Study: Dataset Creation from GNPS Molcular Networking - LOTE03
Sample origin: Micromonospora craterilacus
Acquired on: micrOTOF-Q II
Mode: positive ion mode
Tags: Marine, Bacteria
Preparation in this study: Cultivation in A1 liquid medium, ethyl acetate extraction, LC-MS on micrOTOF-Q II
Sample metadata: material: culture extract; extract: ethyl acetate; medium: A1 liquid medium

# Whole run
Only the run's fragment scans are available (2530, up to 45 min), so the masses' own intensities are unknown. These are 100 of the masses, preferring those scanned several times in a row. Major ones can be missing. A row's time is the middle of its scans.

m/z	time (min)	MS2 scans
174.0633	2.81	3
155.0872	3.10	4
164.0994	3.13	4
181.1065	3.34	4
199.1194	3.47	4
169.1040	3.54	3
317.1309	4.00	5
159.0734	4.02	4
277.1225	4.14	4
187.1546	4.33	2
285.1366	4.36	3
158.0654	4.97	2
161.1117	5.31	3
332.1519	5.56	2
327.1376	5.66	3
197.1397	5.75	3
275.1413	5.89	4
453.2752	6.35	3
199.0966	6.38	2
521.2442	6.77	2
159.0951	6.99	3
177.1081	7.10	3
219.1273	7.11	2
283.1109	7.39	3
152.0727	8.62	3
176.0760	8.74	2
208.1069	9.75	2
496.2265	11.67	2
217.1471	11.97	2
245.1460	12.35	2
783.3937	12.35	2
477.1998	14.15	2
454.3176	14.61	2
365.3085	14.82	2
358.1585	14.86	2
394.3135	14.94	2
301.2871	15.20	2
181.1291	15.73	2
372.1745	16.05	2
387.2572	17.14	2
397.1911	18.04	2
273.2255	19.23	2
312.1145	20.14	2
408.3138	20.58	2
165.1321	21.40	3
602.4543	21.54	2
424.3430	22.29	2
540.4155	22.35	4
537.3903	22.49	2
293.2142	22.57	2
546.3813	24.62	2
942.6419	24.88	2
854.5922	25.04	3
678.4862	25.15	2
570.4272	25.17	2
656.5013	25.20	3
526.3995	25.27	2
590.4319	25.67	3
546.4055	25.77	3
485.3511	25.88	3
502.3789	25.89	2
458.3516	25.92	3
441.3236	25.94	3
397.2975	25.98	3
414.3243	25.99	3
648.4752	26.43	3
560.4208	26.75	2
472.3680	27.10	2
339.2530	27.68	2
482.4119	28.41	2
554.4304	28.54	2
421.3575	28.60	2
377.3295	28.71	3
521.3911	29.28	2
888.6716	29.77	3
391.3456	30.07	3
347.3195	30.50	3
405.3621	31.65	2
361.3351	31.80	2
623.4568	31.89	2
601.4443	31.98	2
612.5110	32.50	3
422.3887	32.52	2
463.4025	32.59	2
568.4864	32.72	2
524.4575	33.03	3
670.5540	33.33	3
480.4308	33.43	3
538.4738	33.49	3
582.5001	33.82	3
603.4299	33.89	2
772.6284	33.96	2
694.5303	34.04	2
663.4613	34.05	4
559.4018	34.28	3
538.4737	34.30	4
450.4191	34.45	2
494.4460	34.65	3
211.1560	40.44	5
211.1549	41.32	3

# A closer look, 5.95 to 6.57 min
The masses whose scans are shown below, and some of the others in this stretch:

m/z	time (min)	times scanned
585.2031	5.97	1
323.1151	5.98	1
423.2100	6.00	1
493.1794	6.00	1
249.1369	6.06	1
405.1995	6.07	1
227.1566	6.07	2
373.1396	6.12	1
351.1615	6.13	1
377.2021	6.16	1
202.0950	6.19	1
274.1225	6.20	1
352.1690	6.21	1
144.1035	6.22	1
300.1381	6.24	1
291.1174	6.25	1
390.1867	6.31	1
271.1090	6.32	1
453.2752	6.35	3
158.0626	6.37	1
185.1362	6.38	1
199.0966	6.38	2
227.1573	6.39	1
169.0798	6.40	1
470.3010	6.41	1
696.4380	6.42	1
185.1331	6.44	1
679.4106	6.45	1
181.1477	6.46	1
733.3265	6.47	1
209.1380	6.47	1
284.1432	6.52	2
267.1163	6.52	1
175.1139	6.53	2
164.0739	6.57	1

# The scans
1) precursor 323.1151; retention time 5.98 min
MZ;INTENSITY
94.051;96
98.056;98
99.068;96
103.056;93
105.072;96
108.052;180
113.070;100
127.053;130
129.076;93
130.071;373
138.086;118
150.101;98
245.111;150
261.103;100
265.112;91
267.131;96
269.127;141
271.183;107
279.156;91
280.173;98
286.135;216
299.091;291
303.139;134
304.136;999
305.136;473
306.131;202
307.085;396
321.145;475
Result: Best ion formula, uncertain: C15H16N4NaO3+. This ion alone may not settle the call. Much of the strong signal is not assigned to this ion.

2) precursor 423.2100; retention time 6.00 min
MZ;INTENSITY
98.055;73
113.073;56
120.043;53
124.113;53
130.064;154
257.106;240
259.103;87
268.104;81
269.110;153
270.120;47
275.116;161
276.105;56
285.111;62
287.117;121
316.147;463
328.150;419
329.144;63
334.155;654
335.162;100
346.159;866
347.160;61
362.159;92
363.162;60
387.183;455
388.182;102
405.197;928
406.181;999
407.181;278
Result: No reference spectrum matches. No confident formula. Losses from the precursor: NH3 to 406.181, H2O to 405.197. Fragments with one fitting formula: 124.113 C8H14N+.

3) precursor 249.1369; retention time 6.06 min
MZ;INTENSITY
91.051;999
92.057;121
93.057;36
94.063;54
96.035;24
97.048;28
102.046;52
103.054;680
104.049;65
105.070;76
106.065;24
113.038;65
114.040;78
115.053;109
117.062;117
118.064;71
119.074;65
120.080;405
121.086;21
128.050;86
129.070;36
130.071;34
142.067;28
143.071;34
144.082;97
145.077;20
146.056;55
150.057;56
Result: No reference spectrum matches. Candidate ion formulas, none certain: C12H17N4O2+, score 0.10.

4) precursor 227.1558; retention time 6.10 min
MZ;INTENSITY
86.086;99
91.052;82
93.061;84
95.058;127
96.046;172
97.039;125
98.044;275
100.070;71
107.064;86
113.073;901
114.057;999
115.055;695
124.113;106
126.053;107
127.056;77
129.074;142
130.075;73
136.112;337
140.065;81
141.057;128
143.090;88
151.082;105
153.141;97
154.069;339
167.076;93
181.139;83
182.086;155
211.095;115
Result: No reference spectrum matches. No confident formula.

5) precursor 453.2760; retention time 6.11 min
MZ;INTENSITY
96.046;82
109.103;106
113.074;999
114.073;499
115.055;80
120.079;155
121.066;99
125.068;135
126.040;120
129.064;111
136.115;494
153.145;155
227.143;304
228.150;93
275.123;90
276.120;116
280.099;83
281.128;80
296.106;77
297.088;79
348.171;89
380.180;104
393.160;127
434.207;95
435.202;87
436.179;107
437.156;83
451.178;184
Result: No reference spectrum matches. No confident formula. Fragments with one fitting formula: 109.103 C8H13+, 96.046 C5H6NO+.

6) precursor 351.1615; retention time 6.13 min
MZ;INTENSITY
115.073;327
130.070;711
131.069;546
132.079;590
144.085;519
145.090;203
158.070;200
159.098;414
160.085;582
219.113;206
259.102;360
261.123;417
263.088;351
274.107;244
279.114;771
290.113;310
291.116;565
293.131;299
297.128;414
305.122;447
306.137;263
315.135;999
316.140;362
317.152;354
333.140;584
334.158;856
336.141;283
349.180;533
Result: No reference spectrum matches. No confident formula. Losses from the precursor: CH3NO to 306.137, 3 H2O to 297.128.

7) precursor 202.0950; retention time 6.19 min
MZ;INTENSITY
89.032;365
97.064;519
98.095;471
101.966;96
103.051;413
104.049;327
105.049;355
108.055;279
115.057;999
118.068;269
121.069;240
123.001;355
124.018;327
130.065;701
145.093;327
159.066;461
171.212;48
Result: Ion C9H13N3NaO+, likely [M+Na]+ of C9H13N3O; structure open. This ion alone may not settle the call. Confidence 0.85.
Fragment ions:
  98.095 C6H12N+
  104.049 C7H6N+ (loss of C2H7N2NaO)

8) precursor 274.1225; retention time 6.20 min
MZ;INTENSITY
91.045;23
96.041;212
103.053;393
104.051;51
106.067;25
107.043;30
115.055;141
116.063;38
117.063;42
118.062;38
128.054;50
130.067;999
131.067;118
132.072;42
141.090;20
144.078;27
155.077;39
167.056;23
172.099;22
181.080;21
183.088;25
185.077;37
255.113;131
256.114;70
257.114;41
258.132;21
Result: Best ion formula, uncertain: C14H16N3O3+. This scan alone may not settle the call. Confidence 0.63.
Fragment ions:
  103.053 C8H7+
  104.051 C7H6N+
  115.055 C9H7+
  130.067 C9H8N+

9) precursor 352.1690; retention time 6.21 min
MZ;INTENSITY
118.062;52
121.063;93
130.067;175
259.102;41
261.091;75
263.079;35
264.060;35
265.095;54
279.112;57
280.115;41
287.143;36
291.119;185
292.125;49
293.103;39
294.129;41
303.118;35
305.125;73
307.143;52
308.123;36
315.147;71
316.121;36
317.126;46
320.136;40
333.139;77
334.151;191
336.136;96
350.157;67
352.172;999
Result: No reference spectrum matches. No confident formula.

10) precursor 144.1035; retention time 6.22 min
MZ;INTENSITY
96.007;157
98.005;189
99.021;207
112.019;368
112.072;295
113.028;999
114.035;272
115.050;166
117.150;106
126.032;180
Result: Composition C7H14NO2+; not identified further. Much of the strong signal is not assigned to this ion.

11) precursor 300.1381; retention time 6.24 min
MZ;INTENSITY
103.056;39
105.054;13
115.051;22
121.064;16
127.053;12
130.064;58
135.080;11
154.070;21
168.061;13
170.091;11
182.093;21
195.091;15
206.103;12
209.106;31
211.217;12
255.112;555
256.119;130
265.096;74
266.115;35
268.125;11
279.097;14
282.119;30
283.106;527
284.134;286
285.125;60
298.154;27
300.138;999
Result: Best ion formula, uncertain: C16H18N3O3+. This scan alone may not settle the call. Confidence 0.58.
Fragment ions:
  130.064 C9H8N+
  209.106 C14H13N2+ (loss of C2H5NO3)
  255.112 C15H15N2O2+ (loss of CH3NO)
  265.096 C16H13N2O2+ (loss of H2O + NH3)
  283.106 C16H15N2O3+ (loss of NH3)
  300.138 C16H18N3O3+ precursor

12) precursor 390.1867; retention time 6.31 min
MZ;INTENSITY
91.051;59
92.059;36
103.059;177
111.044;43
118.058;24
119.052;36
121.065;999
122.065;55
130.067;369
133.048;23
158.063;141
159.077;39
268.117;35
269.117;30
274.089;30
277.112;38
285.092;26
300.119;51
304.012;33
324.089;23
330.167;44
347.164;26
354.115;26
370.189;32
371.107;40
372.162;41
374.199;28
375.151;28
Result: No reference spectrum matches. Candidate ion formulas, none certain: C20H28N3O3S+, score 0.21.

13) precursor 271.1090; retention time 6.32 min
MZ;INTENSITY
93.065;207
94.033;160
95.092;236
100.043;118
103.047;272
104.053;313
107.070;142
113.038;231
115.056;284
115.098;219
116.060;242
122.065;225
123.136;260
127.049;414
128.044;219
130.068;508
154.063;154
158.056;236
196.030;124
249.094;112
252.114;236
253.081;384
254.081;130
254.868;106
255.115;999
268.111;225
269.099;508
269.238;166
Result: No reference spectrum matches. No confident formula. Losses from the precursor: NH3 to 254.081. Fragments with one fitting formula: 107.070 C4H11O3+.

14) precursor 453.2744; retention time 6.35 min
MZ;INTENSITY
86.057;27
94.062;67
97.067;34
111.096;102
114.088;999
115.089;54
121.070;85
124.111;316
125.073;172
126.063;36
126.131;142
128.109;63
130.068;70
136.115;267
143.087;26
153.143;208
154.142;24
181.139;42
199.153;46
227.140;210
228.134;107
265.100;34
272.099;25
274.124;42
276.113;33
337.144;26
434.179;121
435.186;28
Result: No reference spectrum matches. No confident formula. Fragments with one fitting formula: 128.109 C7H14NO+, 125.073 C6H9N2O+.

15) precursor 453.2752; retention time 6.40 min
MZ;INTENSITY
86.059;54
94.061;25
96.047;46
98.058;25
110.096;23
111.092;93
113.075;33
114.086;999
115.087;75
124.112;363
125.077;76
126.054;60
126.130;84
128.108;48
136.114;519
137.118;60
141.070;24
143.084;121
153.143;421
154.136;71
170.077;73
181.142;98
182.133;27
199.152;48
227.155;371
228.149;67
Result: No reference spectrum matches. No confident formula. Fragments with one fitting formula: 126.130 C8H16N+, 86.059 C4H8NO+.

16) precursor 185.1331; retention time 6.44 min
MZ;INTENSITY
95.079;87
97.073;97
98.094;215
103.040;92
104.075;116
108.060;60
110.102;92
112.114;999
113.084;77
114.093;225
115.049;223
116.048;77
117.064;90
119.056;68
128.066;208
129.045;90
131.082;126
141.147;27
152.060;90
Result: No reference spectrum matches. No confident formula.

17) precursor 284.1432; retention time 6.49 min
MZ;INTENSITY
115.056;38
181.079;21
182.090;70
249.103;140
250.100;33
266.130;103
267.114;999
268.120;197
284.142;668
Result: Reads as metal adduct ion. Confidence 0.69.

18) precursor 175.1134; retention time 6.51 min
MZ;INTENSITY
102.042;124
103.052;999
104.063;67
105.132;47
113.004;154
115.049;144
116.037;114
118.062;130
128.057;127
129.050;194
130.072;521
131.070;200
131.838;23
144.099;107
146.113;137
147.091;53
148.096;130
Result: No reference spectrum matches. No confident formula.

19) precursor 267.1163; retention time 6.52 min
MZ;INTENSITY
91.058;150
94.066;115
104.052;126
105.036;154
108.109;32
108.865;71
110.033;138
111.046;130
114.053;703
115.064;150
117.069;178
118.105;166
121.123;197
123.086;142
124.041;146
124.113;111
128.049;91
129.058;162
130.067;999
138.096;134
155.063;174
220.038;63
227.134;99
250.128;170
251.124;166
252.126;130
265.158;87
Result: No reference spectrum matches. No confident formula. Fragments with one fitting formula: 124.113 C8H14N+, 94.066 C6H8N+.

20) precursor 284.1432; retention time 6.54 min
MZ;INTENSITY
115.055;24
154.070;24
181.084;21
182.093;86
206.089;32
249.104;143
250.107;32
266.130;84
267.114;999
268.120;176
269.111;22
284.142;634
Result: Reads as metal adduct ion. Confidence 0.69.

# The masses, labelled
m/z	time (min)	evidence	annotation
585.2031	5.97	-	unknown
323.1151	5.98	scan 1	tentatively C15H16N4NaO3+ (the spectrum may be mixed)
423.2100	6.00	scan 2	unknown
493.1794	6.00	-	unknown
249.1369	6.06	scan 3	unknown
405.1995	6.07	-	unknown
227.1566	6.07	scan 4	unknown
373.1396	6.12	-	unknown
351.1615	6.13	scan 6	unknown
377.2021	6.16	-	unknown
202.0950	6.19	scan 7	probably C9H13N3O [M+Na]+
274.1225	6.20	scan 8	tentatively C14H16N3O3+
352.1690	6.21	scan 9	unknown
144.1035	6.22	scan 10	probably C7H14NO2+ (the spectrum may be mixed)
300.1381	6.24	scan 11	tentatively C16H18N3O3+
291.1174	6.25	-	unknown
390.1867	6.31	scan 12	unknown
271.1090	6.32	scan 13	unknown
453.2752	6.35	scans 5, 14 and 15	unknown
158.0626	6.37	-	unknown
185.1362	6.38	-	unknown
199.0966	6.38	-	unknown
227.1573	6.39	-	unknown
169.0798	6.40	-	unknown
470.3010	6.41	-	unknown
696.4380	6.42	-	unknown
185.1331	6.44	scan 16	unknown
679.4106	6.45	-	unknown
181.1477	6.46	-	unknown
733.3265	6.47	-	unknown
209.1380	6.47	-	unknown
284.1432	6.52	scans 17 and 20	probably a metal adduct ion
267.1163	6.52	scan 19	unknown
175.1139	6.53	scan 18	unknown
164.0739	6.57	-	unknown